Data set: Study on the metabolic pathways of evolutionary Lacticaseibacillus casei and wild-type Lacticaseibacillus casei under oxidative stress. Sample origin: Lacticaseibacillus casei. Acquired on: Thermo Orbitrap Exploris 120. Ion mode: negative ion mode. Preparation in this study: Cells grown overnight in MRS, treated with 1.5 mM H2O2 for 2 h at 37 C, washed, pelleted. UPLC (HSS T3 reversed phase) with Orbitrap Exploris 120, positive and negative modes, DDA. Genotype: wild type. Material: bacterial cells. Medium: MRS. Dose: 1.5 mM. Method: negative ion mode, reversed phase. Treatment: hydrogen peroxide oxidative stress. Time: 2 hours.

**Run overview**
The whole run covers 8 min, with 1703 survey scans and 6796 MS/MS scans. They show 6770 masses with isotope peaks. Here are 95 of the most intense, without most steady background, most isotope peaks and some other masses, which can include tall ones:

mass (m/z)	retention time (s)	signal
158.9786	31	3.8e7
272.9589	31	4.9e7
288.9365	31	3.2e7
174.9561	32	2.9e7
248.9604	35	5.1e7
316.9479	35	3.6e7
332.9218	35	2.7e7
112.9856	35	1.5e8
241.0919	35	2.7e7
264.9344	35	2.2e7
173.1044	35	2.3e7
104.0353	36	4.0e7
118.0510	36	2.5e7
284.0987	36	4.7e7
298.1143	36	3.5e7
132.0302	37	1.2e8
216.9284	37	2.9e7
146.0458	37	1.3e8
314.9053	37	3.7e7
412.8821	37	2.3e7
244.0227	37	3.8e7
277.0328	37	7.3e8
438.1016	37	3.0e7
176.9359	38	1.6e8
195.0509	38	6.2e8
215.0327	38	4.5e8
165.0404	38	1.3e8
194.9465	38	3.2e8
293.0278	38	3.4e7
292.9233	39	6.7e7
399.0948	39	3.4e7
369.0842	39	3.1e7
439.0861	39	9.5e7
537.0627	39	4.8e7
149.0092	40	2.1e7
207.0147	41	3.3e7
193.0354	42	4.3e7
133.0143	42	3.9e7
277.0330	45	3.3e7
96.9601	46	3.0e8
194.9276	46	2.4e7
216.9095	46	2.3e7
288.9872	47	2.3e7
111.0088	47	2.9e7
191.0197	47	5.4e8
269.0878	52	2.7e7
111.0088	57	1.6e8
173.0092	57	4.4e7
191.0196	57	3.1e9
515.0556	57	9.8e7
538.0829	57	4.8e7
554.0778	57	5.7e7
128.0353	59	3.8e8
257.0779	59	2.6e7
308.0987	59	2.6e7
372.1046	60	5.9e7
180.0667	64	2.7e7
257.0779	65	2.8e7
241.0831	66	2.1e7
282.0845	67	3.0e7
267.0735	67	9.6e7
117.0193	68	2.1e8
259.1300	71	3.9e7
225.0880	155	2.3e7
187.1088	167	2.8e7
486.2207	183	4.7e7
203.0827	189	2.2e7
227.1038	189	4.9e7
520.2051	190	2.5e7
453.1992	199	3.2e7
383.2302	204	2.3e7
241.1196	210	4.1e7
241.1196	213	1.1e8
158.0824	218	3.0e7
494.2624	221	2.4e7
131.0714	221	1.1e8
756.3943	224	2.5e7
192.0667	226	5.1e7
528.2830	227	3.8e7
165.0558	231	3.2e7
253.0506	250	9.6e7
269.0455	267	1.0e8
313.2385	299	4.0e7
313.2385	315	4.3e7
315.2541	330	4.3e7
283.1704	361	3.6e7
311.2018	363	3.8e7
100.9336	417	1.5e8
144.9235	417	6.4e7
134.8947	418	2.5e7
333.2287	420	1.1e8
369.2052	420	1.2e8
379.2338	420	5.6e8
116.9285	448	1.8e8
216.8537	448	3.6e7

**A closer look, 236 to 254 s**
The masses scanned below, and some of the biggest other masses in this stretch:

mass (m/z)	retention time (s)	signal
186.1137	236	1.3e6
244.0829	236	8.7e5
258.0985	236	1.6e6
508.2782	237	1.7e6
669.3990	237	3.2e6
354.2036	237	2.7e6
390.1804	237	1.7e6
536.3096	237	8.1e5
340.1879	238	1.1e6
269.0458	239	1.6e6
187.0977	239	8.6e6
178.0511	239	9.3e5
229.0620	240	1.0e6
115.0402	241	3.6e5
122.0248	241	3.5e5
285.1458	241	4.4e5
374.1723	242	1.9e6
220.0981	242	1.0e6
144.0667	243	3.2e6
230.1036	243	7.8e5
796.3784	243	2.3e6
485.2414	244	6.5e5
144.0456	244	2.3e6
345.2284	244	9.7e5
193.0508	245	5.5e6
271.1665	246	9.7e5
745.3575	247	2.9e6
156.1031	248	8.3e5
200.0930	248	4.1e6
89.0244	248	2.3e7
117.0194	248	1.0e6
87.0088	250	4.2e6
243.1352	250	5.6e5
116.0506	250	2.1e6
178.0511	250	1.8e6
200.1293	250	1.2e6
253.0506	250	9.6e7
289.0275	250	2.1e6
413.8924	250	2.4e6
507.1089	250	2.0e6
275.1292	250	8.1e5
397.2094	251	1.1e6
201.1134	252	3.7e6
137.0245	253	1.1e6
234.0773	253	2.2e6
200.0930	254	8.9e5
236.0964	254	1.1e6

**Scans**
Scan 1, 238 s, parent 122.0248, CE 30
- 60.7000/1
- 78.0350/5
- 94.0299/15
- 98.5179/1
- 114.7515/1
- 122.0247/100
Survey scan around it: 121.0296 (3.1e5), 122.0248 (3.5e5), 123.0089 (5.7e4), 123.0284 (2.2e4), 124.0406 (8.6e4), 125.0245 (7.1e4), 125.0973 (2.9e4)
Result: Mass differences fit CO to 94.0299, CO2 to 78.0350. Fragment formulas: 94.0299 C5H4NO-, 78.0350 C5H4N-. C6H4NO2-; most likely C6H5NO2 as [M-H]-. No structure assigned.

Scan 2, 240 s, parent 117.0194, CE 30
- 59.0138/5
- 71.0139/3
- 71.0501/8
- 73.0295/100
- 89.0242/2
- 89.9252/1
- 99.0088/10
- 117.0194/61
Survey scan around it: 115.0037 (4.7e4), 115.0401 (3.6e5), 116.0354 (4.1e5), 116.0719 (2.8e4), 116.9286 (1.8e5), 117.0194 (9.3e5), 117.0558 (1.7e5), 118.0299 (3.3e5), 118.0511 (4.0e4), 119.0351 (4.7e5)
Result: Composition C4H5O4-; not identified further.

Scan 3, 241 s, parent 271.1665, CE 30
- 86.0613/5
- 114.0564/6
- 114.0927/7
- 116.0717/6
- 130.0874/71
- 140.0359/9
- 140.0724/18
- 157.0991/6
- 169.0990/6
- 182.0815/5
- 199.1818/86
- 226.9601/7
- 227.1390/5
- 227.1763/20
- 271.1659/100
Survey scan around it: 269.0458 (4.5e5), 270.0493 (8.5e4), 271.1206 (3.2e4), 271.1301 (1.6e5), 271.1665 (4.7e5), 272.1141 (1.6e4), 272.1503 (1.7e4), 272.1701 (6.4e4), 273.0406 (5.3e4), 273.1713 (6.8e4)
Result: Composition C13H23N2O4-; not identified further.

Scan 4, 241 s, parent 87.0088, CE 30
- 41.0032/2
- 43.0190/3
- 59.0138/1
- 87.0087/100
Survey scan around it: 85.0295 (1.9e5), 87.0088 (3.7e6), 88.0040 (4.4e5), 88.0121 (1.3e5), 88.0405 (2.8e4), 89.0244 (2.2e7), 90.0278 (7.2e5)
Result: Assigned ions: 59.0138 C2H3O2-, 43.0190 C2H3O-, 41.0032 C2HO-. Composition C3H3O3-; not identified further.

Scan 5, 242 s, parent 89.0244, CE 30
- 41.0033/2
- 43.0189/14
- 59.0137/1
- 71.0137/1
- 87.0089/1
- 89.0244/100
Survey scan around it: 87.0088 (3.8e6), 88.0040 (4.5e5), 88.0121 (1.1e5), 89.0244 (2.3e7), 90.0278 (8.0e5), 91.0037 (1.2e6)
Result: Composition C3H5O3-; not identified further.

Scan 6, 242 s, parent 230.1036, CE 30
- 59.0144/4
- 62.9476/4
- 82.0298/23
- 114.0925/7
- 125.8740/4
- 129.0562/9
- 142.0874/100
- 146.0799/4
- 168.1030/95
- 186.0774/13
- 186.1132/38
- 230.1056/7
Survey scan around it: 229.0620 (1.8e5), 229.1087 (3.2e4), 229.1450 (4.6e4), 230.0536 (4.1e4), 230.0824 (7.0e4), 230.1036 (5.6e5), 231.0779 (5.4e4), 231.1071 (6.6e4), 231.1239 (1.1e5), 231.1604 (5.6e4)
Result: Fragment formulas: 186.1132 C9H16NO3-, 168.1030 C9H14NO2-, 142.0874 C7H12NO2-. C10H16NO5-; most likely C10H17NO5 as [M-H]-. No structure assigned.

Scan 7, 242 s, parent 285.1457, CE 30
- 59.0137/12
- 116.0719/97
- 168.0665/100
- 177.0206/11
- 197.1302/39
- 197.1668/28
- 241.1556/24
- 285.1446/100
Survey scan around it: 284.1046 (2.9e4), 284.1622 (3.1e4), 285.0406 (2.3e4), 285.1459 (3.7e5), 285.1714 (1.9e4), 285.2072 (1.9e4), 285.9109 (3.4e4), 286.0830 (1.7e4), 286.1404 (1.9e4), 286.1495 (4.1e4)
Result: C13H21N2O5-; most likely C13H22N2O5 as [M-H]-. No structure assigned.
Chance of each structure for C13H22N2O5 [M-H]-:
  CC(=O)C(=O)NC(C(=O)NC(C(=O)O)C(C)C)C(C)C (in silico) 14%
  not listed 86%

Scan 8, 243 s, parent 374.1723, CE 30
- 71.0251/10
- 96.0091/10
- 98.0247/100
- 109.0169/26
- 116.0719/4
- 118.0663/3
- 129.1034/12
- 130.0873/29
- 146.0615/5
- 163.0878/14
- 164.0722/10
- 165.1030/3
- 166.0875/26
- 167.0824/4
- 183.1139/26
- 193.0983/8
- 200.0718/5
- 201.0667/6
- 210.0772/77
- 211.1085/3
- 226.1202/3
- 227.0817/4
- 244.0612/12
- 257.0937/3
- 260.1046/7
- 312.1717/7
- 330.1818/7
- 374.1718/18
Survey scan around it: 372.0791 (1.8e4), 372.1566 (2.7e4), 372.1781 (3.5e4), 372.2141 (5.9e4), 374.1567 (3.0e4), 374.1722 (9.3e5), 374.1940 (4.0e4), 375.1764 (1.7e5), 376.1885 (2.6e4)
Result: Assigned product ions: 210.0772 C10H12NO4-, 98.0247 C4H4NO2-. C19H24N3O5-; most likely C19H25N3O5 as [M-H]-. No structure assigned.

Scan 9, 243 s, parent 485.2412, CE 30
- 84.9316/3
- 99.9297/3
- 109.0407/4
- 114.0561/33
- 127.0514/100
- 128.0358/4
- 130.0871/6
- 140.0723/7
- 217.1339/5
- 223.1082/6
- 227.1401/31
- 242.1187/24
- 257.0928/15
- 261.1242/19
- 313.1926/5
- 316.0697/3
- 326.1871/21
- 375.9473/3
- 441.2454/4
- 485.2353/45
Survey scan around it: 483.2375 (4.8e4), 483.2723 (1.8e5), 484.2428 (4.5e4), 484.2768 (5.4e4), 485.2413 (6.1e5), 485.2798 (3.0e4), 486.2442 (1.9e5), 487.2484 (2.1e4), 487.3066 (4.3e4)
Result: Composition C25H33N4O6-; not identified further. Class: Polypeptides.

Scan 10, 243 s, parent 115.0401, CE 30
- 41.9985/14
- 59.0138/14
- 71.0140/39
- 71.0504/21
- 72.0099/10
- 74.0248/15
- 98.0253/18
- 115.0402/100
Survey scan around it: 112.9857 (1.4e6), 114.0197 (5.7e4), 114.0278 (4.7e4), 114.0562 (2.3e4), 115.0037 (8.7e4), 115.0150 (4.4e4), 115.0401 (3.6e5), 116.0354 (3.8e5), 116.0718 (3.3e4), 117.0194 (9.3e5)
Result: C5H7O3-; most likely C5H8O3 as [M-H]-. No structure assigned.
Chance of each structure for C5H8O3 [M-H]-:
  5-oxopentanoate, O=CCCCC(=O)O 41%
  Levulinic acid, CC(=O)CCC(=O)O 4%
  not listed 55%

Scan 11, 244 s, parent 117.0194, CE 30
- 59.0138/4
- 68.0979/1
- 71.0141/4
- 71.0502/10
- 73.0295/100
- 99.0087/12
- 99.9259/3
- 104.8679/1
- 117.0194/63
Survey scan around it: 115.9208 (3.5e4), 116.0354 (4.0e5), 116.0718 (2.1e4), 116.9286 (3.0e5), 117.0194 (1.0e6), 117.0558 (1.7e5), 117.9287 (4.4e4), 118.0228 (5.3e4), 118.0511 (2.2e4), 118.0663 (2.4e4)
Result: Assigned ions: 99.0087 C4H3O3-, 73.0295 C3H5O2-, 59.0138 C2H3O2-. Composition C4H5O4-; not identified further.

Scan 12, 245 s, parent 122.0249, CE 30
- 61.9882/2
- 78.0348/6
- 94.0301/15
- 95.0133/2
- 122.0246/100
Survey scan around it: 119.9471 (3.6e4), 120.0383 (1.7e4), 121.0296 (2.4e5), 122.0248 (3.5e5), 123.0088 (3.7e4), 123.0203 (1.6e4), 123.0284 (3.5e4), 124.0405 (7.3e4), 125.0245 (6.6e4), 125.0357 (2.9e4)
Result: Composition C6H4NO2-; not identified further.

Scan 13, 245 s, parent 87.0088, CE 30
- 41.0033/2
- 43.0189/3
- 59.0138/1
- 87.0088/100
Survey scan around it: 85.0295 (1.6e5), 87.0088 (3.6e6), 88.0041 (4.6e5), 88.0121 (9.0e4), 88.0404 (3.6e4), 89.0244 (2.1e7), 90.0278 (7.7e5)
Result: Composition C3H3O3-; not identified further.

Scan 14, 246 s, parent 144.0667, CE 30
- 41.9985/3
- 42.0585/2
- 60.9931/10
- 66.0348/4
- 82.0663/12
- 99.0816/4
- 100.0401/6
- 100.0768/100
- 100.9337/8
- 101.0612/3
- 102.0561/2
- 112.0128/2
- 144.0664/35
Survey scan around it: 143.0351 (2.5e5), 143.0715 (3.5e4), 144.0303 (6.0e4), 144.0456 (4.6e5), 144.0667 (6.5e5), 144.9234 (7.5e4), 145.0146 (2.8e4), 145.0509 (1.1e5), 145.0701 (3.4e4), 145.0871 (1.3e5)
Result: Assigned product ions: 100.0768 C5H10NO-, 100.0401 C4H6NO2-, 82.0663 C5H8N-, 66.0348 C4H4N-, 60.9931 CHO3-. C6H10NO3-; most likely C6H11NO3 as [M-H]-. No structure assigned.
Chance of each structure for C6H11NO3 [M-H]-:
  2-(hydroxyimino)isohexanoic acid, CC(C)CC(=NO)C(=O)O 37%
  not listed 63%

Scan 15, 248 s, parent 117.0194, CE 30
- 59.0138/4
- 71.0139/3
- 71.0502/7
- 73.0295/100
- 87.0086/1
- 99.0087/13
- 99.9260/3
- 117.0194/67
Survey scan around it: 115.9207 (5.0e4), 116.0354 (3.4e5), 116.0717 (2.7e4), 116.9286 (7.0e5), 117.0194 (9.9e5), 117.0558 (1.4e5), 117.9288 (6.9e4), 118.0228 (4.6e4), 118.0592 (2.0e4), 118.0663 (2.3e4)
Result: Fragments: 99.0087 C4H3O3-, 73.0295 C3H5O2-, 59.0138 C2H3O2-. Composition C4H5O4-; not identified further.

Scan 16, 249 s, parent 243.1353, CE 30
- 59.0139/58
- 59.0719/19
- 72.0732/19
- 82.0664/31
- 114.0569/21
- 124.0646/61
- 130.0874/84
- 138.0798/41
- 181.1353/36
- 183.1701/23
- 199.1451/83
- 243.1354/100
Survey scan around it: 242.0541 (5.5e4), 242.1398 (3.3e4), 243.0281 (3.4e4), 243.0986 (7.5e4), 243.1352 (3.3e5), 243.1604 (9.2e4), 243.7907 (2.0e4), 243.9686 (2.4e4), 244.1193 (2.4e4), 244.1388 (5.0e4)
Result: C11H19N2O4-; most likely C11H20N2O4 as [M-H]-. No structure assigned.

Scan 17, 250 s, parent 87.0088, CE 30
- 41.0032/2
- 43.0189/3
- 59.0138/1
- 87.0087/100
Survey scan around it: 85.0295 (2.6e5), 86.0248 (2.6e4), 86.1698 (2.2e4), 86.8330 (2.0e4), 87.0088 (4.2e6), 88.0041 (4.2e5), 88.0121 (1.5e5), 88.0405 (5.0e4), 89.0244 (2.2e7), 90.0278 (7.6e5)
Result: Composition C3H3O3-; not identified further.

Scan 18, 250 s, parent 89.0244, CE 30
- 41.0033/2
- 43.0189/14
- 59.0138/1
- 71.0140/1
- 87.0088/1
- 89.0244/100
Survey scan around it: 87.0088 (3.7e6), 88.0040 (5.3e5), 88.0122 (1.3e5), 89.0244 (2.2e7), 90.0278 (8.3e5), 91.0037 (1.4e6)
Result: Peaks explained: 43.0189 C2H3O-, 41.0033 C2HO-. Composition C3H5O3-; not identified further. May be an in-source fragment.

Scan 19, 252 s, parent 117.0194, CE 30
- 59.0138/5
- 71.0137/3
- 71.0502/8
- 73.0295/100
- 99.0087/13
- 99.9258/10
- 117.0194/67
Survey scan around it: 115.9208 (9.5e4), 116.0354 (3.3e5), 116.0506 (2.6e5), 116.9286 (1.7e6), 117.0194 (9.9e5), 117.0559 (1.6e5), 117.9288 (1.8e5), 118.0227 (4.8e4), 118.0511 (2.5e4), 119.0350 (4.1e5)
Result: Composition C4H5O4-; not identified further.

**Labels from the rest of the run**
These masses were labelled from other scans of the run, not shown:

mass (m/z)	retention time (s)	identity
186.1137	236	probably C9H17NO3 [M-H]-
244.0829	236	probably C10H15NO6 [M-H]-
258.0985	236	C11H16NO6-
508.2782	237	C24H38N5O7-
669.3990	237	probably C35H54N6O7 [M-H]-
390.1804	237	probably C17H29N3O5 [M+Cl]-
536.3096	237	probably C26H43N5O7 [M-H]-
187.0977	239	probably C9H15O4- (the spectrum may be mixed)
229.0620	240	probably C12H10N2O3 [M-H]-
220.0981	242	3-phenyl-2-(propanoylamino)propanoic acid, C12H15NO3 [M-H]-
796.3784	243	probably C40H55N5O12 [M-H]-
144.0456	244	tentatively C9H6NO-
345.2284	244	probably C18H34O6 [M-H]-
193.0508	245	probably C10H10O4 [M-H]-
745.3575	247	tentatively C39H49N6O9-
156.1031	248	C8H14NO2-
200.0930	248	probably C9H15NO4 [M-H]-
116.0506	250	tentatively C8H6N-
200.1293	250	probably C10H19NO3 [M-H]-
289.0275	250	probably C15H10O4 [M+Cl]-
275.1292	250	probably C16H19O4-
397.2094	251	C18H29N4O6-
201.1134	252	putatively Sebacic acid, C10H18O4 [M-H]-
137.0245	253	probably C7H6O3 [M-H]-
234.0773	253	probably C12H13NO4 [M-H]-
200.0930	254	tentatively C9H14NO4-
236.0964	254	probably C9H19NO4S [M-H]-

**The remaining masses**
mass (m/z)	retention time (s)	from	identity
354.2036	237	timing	probably [M-H]- of the molecule that gives 390.1804 (C17H29N3O5)
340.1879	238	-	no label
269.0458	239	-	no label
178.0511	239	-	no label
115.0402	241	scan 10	probably C5H8O3 [M-H]-
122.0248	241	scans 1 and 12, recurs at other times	probably C6H5NO2 [M-H]- (perhaps background, or a peak's tail)
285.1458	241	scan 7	probably C13H22N2O5 [M-H]-
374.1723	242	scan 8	probably C19H25N3O5 [M-H]-
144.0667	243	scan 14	probably C6H11NO3 [M-H]-
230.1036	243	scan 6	probably C10H17NO5 [M-H]-
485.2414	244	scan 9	C25H33N4O6-
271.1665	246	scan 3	C13H23N2O4-
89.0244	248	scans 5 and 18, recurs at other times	C3H5O3- (perhaps background, or a peak's tail)
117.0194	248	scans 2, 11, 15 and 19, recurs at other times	C4H5O4- (perhaps background, or a peak's tail)
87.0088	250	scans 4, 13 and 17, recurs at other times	C3H3O3- (perhaps background, or a peak's tail)
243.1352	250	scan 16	probably C11H20N2O4 [M-H]-
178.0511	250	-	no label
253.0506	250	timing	probably [M-H]- of the molecule that gives 289.0275 (C15H10O4)
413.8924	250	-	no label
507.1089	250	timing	probably [2M-H]- of the molecule that gives 289.0275 (C15H10O4)

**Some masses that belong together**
- At 237 s, 2 masses probably come from one molecule, C17H29N3O5: 390.1804 [M+Cl]- and 354.2036 [M-H]-.
- At 250 s, 3 masses probably come from one molecule, C15H10O4: 289.0275 [M+Cl]-, 253.0506 [M-H]- and 507.1089 [2M-H]-.